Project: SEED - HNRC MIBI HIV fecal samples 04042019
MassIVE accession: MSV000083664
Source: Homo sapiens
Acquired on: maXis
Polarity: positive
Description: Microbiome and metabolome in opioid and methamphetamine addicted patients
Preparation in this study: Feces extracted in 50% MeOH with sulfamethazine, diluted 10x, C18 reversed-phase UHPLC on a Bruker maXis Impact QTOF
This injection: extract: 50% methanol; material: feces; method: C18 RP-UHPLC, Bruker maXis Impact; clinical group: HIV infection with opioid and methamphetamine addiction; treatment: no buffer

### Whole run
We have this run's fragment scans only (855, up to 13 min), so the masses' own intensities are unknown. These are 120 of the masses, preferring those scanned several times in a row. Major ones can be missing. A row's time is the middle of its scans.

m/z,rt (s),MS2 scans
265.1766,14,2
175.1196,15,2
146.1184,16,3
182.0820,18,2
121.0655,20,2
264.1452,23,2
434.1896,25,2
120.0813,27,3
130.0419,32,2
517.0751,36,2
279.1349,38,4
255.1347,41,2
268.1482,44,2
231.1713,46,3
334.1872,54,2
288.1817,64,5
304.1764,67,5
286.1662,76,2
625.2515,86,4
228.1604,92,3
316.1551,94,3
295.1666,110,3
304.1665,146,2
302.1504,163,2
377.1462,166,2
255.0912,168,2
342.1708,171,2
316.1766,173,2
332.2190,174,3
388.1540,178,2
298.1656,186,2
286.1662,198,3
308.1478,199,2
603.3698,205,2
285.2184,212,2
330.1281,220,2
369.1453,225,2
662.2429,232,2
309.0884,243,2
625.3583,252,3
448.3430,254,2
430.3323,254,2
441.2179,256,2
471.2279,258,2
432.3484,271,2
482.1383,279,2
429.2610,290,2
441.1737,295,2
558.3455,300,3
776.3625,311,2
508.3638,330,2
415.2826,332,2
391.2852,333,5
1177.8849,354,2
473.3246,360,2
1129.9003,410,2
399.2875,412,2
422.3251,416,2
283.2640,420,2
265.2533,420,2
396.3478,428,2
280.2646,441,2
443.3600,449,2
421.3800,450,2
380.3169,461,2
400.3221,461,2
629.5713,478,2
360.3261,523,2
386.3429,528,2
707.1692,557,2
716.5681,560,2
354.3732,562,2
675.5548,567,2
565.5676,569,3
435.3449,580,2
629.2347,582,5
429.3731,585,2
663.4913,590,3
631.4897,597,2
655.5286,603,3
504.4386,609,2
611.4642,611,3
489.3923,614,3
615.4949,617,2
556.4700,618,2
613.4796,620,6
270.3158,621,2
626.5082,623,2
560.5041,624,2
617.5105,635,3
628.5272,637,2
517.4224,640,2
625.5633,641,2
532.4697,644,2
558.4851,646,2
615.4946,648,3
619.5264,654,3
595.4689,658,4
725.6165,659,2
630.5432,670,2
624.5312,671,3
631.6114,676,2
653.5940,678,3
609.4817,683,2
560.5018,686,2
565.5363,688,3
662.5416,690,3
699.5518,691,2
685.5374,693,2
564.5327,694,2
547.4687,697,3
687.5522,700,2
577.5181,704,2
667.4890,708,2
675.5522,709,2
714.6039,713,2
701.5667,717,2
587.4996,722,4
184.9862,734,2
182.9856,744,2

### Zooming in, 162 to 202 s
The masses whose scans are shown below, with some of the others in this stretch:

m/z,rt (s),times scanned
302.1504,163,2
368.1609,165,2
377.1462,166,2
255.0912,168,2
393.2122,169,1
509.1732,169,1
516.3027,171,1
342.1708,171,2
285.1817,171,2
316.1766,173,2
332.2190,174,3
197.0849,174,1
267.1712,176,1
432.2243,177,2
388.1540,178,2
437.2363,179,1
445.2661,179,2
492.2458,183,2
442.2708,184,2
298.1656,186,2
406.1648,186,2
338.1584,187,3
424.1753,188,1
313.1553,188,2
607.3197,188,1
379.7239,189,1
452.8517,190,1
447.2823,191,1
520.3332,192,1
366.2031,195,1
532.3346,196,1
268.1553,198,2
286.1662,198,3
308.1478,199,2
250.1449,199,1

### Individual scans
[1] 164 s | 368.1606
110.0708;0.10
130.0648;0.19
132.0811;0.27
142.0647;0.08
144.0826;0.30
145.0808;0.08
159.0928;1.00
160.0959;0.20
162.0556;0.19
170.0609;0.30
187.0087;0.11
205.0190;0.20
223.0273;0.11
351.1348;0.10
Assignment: Tentatively Tryptophyltyrosine, NC(Cc1c[nH]c2ccccc12)C(=O)NC(Cc1ccc(O)cc1)C(=O)O or a related isomer (C20H21N3O4, [M+H]+). Estimated probability 0.67. Class: Carboxylic acids and derivatives.
Annotated peaks:
  m/z 110.0708 C5H8N3+
  m/z 130.0648 C9H8N+
  m/z 132.0811 C9H10N+
  m/z 159.0928 C10H11N2+
  m/z 162.0556 C9H8NO2+
  m/z 170.0609 C11H8NO+
  m/z 351.1348 C20H19N2O4+ loss of NH3

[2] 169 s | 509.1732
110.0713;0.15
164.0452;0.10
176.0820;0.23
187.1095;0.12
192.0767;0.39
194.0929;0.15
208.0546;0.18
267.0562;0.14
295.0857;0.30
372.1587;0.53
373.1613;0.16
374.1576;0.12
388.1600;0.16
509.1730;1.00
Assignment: Low-mass fragments fit 110.0713 C5H8N3+. Often a marker: 110.0713 (histidine immonium); isomers are possible. No confident formula. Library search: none.

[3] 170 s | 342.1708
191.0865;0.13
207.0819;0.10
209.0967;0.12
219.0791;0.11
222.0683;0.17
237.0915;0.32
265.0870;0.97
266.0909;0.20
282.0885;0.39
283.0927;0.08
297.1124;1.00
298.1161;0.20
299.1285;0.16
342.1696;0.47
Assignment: Ion formula C20H24NO4+; adduct and structure open. Estimated probability 1.00. Class: Aporphines.
Annotated peaks:
  m/z 191.0865 C15H11+
  m/z 207.0819 C15H11O+
  m/z 209.0967 C15H13O+
  m/z 222.0683 C15H10O2+•
  m/z 237.0915 C16H13O2+
  m/z 265.0870 C17H13O3+
  m/z 282.0885 C17H14O4+•
  m/z 297.1124 C18H17O4+ loss of C2H7N
  m/z 299.1285 C18H19O4+ loss of C2H5N
  m/z 342.1696 precursor

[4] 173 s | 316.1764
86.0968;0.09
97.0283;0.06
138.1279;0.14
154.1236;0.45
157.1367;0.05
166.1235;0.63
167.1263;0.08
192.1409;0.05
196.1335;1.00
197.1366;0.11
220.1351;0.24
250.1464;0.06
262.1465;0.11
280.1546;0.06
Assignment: Ion C15H26NO6+, likely [M+H]+ of C15H25NO6; structure open. Estimated probability 0.85.
Annotated peaks:
  m/z 86.0968 C5H12N+
  m/z 97.0283 C5H5O2+
  m/z 138.1279 C9H16N+
  m/z 154.1236 C9H16NO+
  m/z 166.1235 C10H16NO+
  m/z 196.1335 C11H18NO2+
  m/z 220.1351 C13H18NO2+
  m/z 280.1546 C15H22NO4+ loss of 2 H2O

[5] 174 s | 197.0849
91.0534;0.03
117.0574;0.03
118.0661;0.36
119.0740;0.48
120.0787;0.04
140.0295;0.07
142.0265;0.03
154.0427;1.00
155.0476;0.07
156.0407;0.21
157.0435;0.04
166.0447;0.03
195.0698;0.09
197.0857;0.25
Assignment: [M+H]+ of C10H13ClN2, probably 1-(3-Chlorophenyl)piperazine, Clc1cccc(N2CCNCC2)c1. Estimated probability 0.80. Class: Diazinanes.
Annotated peaks:
  m/z 118.0661 C8H8N+ loss of C2H6ClN
  m/z 119.0740 C8H9N+•
  m/z 154.0427 C8H9ClN+ loss of C2H5N
  m/z 197.0857 precursor
Chance of each structure for C10H13ClN2 [M+H]+:
  1-(3-Chlorophenyl)piperazine, Clc1cccc(N2CCNCC2)c1, p=0.80
  none of these, p=0.20

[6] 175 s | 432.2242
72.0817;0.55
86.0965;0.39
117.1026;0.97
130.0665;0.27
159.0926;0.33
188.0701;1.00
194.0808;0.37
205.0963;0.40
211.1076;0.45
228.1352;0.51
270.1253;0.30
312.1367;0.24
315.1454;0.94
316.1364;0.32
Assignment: Likely CC(C)C(N)C(=O)NC(CCC(N)=O)C(=O)NC(Cc1c[nH]c2ccccc12)C(=O)O or a close isomer (C21H29N5O5, [M+H]+). Estimated probability 0.74.
Annotated peaks:
  m/z 72.0817 C4H10N+
  m/z 86.0965 C5H12N+
  m/z 117.1026 C5H13N2O+
  m/z 130.0665 C9H8N+
  m/z 159.0926 C10H11N2+
  m/z 188.0701 C9H8N4O+•
  m/z 194.0808 C8H10N4O2+•
  m/z 228.1352 C10H18N3O3+
  m/z 270.1253 C15H16N3O2+
  m/z 312.1367 C17H18N3O3+
  m/z 315.1454 C16H19N4O3+

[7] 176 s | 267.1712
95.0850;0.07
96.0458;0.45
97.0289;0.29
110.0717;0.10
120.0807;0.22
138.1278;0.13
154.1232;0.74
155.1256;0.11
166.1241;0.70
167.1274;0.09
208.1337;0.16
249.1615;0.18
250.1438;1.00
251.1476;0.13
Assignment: Ion formula C14H23N2O3+; adduct and structure open. Estimated probability 0.94.
Annotated peaks:
  m/z 95.0850 C7H11+
  m/z 96.0458 C5H6NO+
  m/z 97.0289 C5H5O2+
  m/z 120.0807 C8H10N+
  m/z 138.1278 C9H16N+
  m/z 154.1232 C9H16NO+
  m/z 166.1241 C10H16NO+
  m/z 208.1337 C12H18NO2+ loss of C2H5NO
  m/z 249.1615 C14H21N2O2+ loss of H2O
  m/z 250.1438 C14H20NO3+ loss of NH3

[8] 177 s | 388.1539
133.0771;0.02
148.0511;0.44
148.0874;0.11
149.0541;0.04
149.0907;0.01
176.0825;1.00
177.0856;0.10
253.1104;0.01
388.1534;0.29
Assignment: Tentatively 4'-hydroxytrazodone, O=c1n(CCCN2CCN(c3ccc(O)c(Cl)c3)CC2)nc2ccccn12 (C19H22ClN5O2, [M+H]+). Estimated probability 0.63. Class: Diazinanes.
Annotated peaks:
  m/z 148.0511 C7H6N3O+
  m/z 148.0874 C8H10N3+
  m/z 176.0825 C9H10N3O+
  m/z 388.1534 precursor
Chance of each structure for C19H22ClN5O2 [M+H]+:
  4'-hydroxytrazodone, O=c1n(CCCN2CCN(c3ccc(O)c(Cl)c3)CC2)nc2ccccn12, p=0.63
  O=c1n(CCC[N+]2([O-])CCN(c3cccc(Cl)c3)CC2)nc2ccccn12, p=0.04
  none of these, p=0.33

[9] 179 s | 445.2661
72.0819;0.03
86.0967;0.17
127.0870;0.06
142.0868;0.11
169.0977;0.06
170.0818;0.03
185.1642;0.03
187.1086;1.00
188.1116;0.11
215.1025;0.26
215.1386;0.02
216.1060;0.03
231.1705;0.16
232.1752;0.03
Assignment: Ion C20H37N4O7+, likely [M+H]+ of C20H36N4O7; structure open. Estimated probability 0.99. Class: Polypeptides.
Annotated peaks:
  m/z 86.0967 C5H12N+
  m/z 127.0870 C6H11N2O+
  m/z 142.0868 C7H12NO2+
  m/z 169.0977 C8H13N2O2+
  m/z 187.1086 C8H15N2O3+
  m/z 215.1025 C9H15N2O4+
  m/z 231.1705 C11H23N2O3+
Chance of each structure for C20H36N4O7 [M+H]+:
  CC(C)CC(NC(=O)C(NC(=O)C(N)CC(=O)O)C(C)C)C(=O)NC(C(=O)O)C(C)C (in silico), p=0.16
  CCC(C)C(NC(=O)C(NC(=O)C(N)CC(=O)O)C(C)C)C(=O)NC(C(=O)O)C(C)C (in silico), p=0.05
  none of these, p=0.79

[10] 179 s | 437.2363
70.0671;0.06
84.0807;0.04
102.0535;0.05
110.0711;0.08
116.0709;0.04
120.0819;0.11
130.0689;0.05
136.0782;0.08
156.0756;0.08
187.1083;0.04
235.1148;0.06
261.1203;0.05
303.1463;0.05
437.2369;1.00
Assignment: Low-mass fragments fit 120.0819 C8H10N+, 116.0709 C5H10NO2+, 110.0711 C5H8N3+, 84.0807 C5H10N+. Often a marker: 120.0819 (phenylalanine immonium), 110.0711 (histidine immonium), 84.0807 (lysine or pipecolate immonium); isomers are possible. No confident formula. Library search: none.

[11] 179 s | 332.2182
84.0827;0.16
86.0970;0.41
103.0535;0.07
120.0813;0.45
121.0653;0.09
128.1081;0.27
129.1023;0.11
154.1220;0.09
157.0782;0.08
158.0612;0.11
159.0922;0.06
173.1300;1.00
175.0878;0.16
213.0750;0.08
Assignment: Ion C15H30N3O5+, likely [M+H]+ of C15H29N3O5; structure open. Estimated probability 0.89.
Annotated peaks:
  m/z 86.0970 C5H12N+
  m/z 120.0813 C8H10N+
  m/z 121.0653 C8H9O+
  m/z 128.1081 C7H14NO+
  m/z 129.1023 C6H13N2O+
  m/z 158.0612 C10H8NO+
  m/z 159.0922 C10H11N2+
  m/z 173.1300 C8H17N2O2+
  m/z 175.0878 C10H11N2O+
Chance of each structure for C15H29N3O5 [M+H]+:
  Ser-Leu-Leu, CC(C)CC(NC(=O)C(CC(C)C)NC(=O)C(N)CO)C(=O)O, p=0.08
  Ser-Leu-Ile, CCC(C)C(NC(=O)C(CC(C)C)NC(=O)C(N)CO)C(=O)O, p=0.05
  Ser-Ile-Ile, CCC(C)C(NC(=O)C(NC(=O)C(N)CO)C(C)CC)C(=O)O, p=0.05
  Ser-Ile-Leu, CCC(C)C(NC(=O)C(N)CO)C(=O)NC(CC(C)C)C(=O)O, p=0.04
  none of these, p=0.78

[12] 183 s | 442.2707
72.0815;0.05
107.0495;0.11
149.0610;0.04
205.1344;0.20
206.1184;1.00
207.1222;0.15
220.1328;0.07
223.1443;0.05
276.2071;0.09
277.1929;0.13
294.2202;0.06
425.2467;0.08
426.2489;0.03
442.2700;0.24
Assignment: Ion C25H36N3O4+, likely [M+H]+ of C25H35N3O4; structure open. Estimated probability 0.87. Class: Phenols.
Annotated peaks:
  m/z 72.0815 C4H10N+
  m/z 107.0495 C7H7O+
  m/z 205.1344 C12H17N2O+
  m/z 206.1184 C12H16NO2+
  m/z 223.1443 C12H19N2O2+
  m/z 276.2071 C16H26N3O+
  m/z 277.1929 C16H25N2O2+
  m/z 425.2467 C25H33N2O4+ loss of NH3
  m/z 442.2700 precursor
Chance of each structure for C25H35N3O4 [M+H]+:
  NCCCCN(CCCNC(=O)CCc1ccc(O)cc1)C(=O)CCc1ccc(O)cc1 (in silico), p=0.11
  O=C(CCc1ccc(O)cc1)NCCCCNCCCNC(=O)CCc1ccc(O)cc1 (in silico), p=0.05
  none of these, p=0.84

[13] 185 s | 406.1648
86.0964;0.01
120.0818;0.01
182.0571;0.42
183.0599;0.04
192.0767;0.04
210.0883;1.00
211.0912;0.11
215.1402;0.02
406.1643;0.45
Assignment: Tentative composition C19H25ClN5O3+. Estimated probability 0.57.
Annotated peaks:
  m/z 182.0571 C7H8N3O3+
  m/z 192.0767 C9H10N3O2+
  m/z 210.0883 C9H12N3O3+
  m/z 406.1643 precursor

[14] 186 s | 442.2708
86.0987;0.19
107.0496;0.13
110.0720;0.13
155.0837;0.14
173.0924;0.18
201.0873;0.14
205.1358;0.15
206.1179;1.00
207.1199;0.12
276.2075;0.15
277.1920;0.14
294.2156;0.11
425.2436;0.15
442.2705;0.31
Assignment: Ion C25H36N3O4+, likely [M+H]+ of C25H35N3O4; structure open. Estimated probability 0.77. Class: Phenols.
Annotated peaks:
  m/z 107.0496 C7H7O+
  m/z 110.0720 C5H8N3+
  m/z 173.0924 C7H13N2O3+
  m/z 201.0873 C8H13N2O4+
  m/z 206.1179 C12H16NO2+
  m/z 276.2075 C16H26N3O+
  m/z 277.1920 C16H25N2O2+
  m/z 425.2436 C25H33N2O4+ loss of NH3
  m/z 442.2705 precursor
Chance of each structure for C25H35N3O4 [M+H]+:
  NCCCCN(CCCNC(=O)CCc1ccc(O)cc1)C(=O)CCc1ccc(O)cc1 (in silico), p=0.13
  O=C(CCc1ccc(O)cc1)NCCCCNCCCNC(=O)CCc1ccc(O)cc1 (in silico), p=0.05
  none of these, p=0.82

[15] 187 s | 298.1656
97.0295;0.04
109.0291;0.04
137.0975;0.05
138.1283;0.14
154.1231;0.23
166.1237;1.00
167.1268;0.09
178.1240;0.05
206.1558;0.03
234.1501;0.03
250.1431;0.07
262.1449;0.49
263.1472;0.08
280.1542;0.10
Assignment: Ion formula C15H24NO5+; adduct and structure open. Estimated probability 0.95.
Annotated peaks:
  m/z 97.0295 C5H5O2+
  m/z 109.0291 C6H5O2+
  m/z 137.0975 C9H13O+
  m/z 138.1283 C9H16N+
  m/z 154.1231 C9H16NO+
  m/z 166.1237 C10H16NO+
  m/z 178.1240 C11H16NO+
  m/z 262.1449 C15H20NO3+ loss of 2 H2O
  m/z 280.1542 C15H22NO4+ loss of H2O

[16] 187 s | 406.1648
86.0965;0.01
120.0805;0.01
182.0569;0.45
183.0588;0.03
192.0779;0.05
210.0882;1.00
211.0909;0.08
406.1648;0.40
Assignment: Tentative composition C19H25ClN5O3+. Estimated probability 0.57.
Annotated peaks:
  m/z 182.0569 C7H8N3O3+
  m/z 192.0779 C9H10N3O2+
  m/z 210.0882 C9H12N3O3+
  m/z 406.1648 precursor

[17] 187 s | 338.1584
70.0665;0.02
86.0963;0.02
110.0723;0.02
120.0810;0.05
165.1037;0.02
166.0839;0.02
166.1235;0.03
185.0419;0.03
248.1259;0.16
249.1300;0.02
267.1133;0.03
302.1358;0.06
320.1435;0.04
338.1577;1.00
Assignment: Ion C15H25NNaO6+, likely [M+Na]+ of C15H25NO6; structure open. This scan alone may not settle the call. Estimated probability 0.91.
Annotated peaks:
  m/z 86.0963 C5H12N+
  m/z 120.0810 C8H10N+
  m/z 166.0839 C7H13NNaO2+
  m/z 166.1235 C10H16NO+
  m/z 185.0419 C6H10NaO5+
  m/z 248.1259 C12H19NNaO3+ loss of C3H6O3
  m/z 338.1577 precursor

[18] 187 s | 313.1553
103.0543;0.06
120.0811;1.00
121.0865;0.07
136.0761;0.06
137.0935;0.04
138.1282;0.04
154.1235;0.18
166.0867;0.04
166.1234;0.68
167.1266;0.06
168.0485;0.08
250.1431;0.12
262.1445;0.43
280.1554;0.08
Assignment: Tentatively Phe-Phe, NC(Cc1ccccc1)C(=O)NC(Cc1ccccc1)C(=O)O or a related isomer (C18H20N2O3, [M+H]+). Estimated probability 0.68. Class: Carboxylic acids and derivatives.
Annotated peaks:
  m/z 103.0543 C8H7+
  m/z 120.0811 C8H10N+
  m/z 136.0761 C8H10NO+
  m/z 138.1282 C9H16N+
  m/z 154.1235 C9H16NO+
  m/z 166.1234 C10H16NO+

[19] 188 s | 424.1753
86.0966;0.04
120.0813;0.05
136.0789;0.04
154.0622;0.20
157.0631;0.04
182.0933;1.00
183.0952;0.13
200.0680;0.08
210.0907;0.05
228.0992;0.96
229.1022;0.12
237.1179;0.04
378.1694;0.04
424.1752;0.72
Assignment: Low-mass fragments fit 120.0813 C8H10N+. Ranked ion formulas (unconfirmed): C16H30N3O8S+ 0.17. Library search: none.

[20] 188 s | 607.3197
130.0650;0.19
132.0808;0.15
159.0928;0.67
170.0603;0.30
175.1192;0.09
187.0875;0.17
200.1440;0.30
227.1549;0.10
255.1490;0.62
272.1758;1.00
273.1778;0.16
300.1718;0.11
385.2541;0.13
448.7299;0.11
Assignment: Low-mass fragments fit 159.0928 C10H11N2+, 132.0808 C9H10N+, 130.0650 C9H8N+. Often a marker: 159.0928 (tryptophan immonium), 130.0650 (indole methylene); isomers are possible. No confident formula. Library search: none.

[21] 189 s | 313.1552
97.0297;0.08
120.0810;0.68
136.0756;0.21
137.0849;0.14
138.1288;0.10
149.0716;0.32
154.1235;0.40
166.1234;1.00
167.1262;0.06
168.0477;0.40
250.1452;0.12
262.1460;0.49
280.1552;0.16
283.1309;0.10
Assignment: Tentatively Phe-Phe, NC(Cc1ccccc1)C(=O)NC(Cc1ccccc1)C(=O)O or a related isomer (C18H20N2O3, [M+H]+). Estimated probability 0.66. Class: Carboxylic acids and derivatives.
Annotated peaks:
  m/z 97.0297 C5H5O2+
  m/z 120.0810 C8H10N+
  m/z 136.0756 C8H10NO+
  m/z 137.0849 C8H11NO+•
  m/z 138.1288 C9H16N+
  m/z 149.0716 C8H9N2O+
  m/z 154.1235 C9H16NO+
  m/z 166.1234 C10H16NO+

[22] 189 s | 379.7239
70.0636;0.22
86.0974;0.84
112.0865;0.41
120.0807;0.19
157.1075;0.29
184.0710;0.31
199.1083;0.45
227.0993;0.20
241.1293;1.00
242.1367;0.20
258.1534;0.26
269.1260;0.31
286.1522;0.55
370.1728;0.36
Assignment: Low-mass fragments fit 120.0807 C8H10N+, 112.0865 C5H10N3+, 86.0974 C5H12N+. Often a marker: 120.0807 (phenylalanine immonium); isomers are possible. No confident formula. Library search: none.

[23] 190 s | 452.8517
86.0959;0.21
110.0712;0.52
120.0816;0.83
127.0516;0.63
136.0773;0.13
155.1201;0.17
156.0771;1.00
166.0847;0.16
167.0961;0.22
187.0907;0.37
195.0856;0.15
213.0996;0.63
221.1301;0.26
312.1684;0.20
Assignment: Low-mass fragments fit 156.0771 C6H10N3O2+, 120.0816 C8H10N+, 110.0712 C5H8N3+, 86.0959 C5H12N+. Often a marker: 120.0816 (phenylalanine immonium), 110.0712 (histidine immonium), 86.0959 (leucine or isoleucine immonium); isomers are possible. No confident formula. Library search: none.

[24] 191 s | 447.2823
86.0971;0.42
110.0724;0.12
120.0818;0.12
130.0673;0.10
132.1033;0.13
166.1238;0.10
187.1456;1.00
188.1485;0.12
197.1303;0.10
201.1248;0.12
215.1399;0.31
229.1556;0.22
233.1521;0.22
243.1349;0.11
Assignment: Ion C20H39N4O7+, likely [M+H]+ of C20H38N4O7; structure open. Estimated probability 0.91.
Annotated peaks:
  m/z 86.0971 C5H12N+
  m/z 110.0724 C5H8N3+
  m/z 120.0818 C8H10N+
  m/z 132.1033 C6H14NO2+
  m/z 166.1238 C10H16NO+
  m/z 187.1456 C9H19N2O2+
  m/z 197.1303 C10H17N2O2+
  m/z 201.1248 C9H17N2O3+
  m/z 215.1399 C10H19N2O3+
  m/z 229.1556 C11H21N2O3+
  m/z 233.1521 C13H19N3O+•
  m/z 243.1349 C11H19N2O4+

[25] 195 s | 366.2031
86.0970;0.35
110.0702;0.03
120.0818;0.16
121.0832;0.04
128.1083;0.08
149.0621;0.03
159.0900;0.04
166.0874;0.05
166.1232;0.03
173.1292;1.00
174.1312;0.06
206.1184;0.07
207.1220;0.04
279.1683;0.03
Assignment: Tentatively Ser-Leu-Phe, CC(C)CC(NC(=O)C(N)CO)C(=O)NC(Cc1ccccc1)C(=O)O or a related isomer (C18H27N3O5, [M+H]+). Estimated probability 0.52. Class: Polypeptides.
Annotated peaks:
  m/z 86.0970 C5H12N+
  m/z 120.0818 C8H10N+
  m/z 128.1083 C7H14NO+
  m/z 166.0874 C9H12NO2+
  m/z 173.1292 C8H17N2O2+
  m/z 206.1184 C12H16NO2+
Chance of each structure for C18H27N3O5 [M+H]+:
  Ser-Leu-Phe, CC(C)CC(NC(=O)C(N)CO)C(=O)NC(Cc1ccccc1)C(=O)O, p=0.26
  Ser-Ile-Phe, CCC(C)C(NC(=O)C(N)CO)C(=O)NC(Cc1ccccc1)C(=O)O, p=0.07
  none of these, p=0.67

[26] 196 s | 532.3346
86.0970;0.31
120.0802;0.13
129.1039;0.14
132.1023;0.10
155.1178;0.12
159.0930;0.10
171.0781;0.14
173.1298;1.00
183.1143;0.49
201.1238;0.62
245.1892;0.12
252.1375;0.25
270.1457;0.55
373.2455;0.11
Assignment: Low-mass fragments fit 86.0970 C5H12N+. Often a marker: 86.0970 (leucine or isoleucine immonium); isomers are possible. No confident formula. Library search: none.

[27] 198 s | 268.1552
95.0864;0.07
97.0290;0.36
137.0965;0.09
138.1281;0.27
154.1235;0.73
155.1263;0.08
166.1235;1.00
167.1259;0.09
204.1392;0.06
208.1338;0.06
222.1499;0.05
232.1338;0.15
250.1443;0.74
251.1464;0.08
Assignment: Ion C14H22NO4+, likely [M+H]+ of C14H21NO4; structure open. Estimated probability 0.96.
Annotated peaks:
  m/z 95.0864 C7H11+
  m/z 97.0290 C5H5O2+
  m/z 137.0965 C9H13O+
  m/z 138.1281 C9H16N+
  m/z 154.1235 C9H16NO+
  m/z 166.1235 C10H16NO+
  m/z 204.1392 C13H18NO+ loss of CH2O2 + H2O
  m/z 208.1338 C12H18NO2+ loss of C2H4O2
  m/z 222.1499 C13H20NO2+ loss of CH2O2
  m/z 232.1338 C14H18NO2+ loss of 2 H2O
  m/z 250.1443 C14H20NO3+ loss of H2O

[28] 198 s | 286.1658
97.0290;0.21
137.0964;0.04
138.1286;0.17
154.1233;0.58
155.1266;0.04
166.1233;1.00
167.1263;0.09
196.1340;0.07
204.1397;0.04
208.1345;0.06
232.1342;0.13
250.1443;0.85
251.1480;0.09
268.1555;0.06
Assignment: Ion C14H24NO5+, likely [M+H]+ of C14H23NO5; structure open. Estimated probability 0.98.
Annotated peaks:
  m/z 97.0290 C5H5O2+
  m/z 137.0964 C9H13O+
  m/z 138.1286 C9H16N+
  m/z 154.1233 C9H16NO+
  m/z 166.1233 C10H16NO+
  m/z 196.1340 C11H18NO2+ loss of C3H6O3
  m/z 208.1345 C12H18NO2+ loss of C2H6O3
  m/z 232.1342 C14H18NO2+ loss of 3 H2O
  m/z 250.1443 C14H20NO3+ loss of 2 H2O
  m/z 268.1555 C14H22NO4+ loss of H2O

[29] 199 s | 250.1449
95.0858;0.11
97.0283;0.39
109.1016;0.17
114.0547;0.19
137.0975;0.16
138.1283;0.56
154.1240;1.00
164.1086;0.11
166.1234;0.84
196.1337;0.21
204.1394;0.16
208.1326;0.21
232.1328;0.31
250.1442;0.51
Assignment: Comes out with scan 27, and the two masses fit one molecule, C14H21NO4, as [M+H]+ there and [M+H-H2O]+ here. So this ion is probably C14H20NO3+.
Annotated peaks:
  m/z 95.0858 C7H11+
  m/z 97.0283 C5H5O2+
  m/z 109.1016 C8H13+
  m/z 114.0547 C5H8NO2+
  m/z 137.0975 C9H13O+
  m/z 138.1283 C9H16N+
  m/z 154.1240 C9H16NO+ loss of C5H4O2
  m/z 164.1086 C10H14NO+ loss of C4H6O2
  m/z 166.1234 C10H16NO+ loss of C4H4O2
  m/z 196.1337 C11H18NO2+ loss of C3H2O
  m/z 204.1394 C13H18NO+ loss of CH2O2
  m/z 250.1442 precursor

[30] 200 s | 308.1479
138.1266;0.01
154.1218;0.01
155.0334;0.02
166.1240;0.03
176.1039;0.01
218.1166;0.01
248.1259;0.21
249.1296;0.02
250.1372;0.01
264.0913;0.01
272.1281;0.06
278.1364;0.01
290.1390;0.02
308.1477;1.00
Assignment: Comes out with scan 28, and the two masses fit one molecule, C14H23NO5, as [M+H]+ there and [M+Na]+ here. That would make the ion C14H23NNaO5+.
Annotated peaks:
  m/z 154.1218 C7H17NNaO+
  m/z 166.1240 C10H16NO+
  m/z 218.1166 C11H17NNaO2+ loss of C3H6O3
  m/z 248.1259 C12H19NNaO3+ loss of C2H4O2
  m/z 278.1364 C13H21NNaO4+ loss of CH2O
  m/z 290.1390 C14H21NNaO4+ loss of H2O
  m/z 308.1477 precursor

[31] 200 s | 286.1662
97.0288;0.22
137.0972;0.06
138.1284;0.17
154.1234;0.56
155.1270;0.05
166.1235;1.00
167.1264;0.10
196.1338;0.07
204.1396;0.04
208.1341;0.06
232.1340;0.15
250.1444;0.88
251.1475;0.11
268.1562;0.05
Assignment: Ion C14H24NO5+, likely [M+H]+ of C14H23NO5; structure open. Estimated probability 0.98.
Annotated peaks:
  m/z 97.0288 C5H5O2+
  m/z 137.0972 C9H13O+
  m/z 138.1284 C9H16N+
  m/z 154.1234 C9H16NO+
  m/z 166.1235 C10H16NO+
  m/z 196.1338 C11H18NO2+ loss of C3H6O3
  m/z 208.1341 C12H18NO2+ loss of C2H6O3
  m/z 232.1340 C14H18NO2+ loss of 3 H2O
  m/z 250.1444 C14H20NO3+ loss of 2 H2O
  m/z 268.1562 C14H22NO4+ loss of H2O

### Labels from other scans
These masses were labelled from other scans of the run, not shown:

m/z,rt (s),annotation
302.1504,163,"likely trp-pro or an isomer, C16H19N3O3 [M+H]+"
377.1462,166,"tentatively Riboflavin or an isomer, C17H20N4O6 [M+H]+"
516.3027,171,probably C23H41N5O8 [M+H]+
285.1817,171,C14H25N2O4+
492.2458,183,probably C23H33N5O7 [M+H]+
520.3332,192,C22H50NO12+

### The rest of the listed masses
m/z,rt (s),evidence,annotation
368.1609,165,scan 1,"tentatively Tryptophyltyrosine or an isomer, C20H21N3O4 [M+H]+"
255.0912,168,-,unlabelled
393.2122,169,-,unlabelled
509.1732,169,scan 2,unlabelled
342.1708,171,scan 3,C20H24NO4+
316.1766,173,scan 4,probably C15H25NO6 [M+H]+
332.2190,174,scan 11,probably C15H29N3O5 [M+H]+
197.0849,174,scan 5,"likely 1-(3-Chlorophenyl)piperazine, C10H13ClN2 [M+H]+"
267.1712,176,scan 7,C14H23N2O3+
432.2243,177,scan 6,"likely CC(C)C(N)C(=O)NC(CCC(N)=O)C(=O)NC(Cc1c[nH]c2ccccc12)C(=O)O or an isomer, C21H29N5O5 [M+H]+"
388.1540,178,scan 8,"tentatively 4'-hydroxytrazodone, C19H22ClN5O2 [M+H]+"
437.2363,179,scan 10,unlabelled
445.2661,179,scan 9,probably C20H36N4O7 [M+H]+
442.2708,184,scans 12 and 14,probably C25H35N3O4 [M+H]+
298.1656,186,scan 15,C15H24NO5+
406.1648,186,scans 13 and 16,tentatively C19H25ClN5O3+
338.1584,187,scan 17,probably C15H25NO6 [M+Na]+
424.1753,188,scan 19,unlabelled
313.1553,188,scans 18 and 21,"tentatively Phe-Phe or an isomer, C18H20N2O3 [M+H]+"
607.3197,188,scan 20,unlabelled
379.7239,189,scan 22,unlabelled
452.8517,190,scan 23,unlabelled
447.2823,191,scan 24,probably C20H38N4O7 [M+H]+
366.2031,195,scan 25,"tentatively Ser-Leu-Phe or an isomer, C18H27N3O5 [M+H]+"
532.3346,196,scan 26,unlabelled
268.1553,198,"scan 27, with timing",probably [M+H-H2O]+ of the molecule that gives 286.1662 (C14H23NO5)
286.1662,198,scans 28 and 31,probably C14H23NO5 [M+H]+
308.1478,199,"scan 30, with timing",probably [M+Na]+ of the molecule that gives 286.1662 (C14H23NO5)
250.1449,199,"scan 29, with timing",probably [M+H-2H2O]+ of the molecule that gives 286.1662 (C14H23NO5)

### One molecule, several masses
- At 198 s, 4 masses probably come from one molecule, C14H23NO5: 286.1662 [M+H]+, 308.1478 [M+Na]+, 268.1553 [M+H-H2O]+ and 250.1449 [M+H-2H2O]+.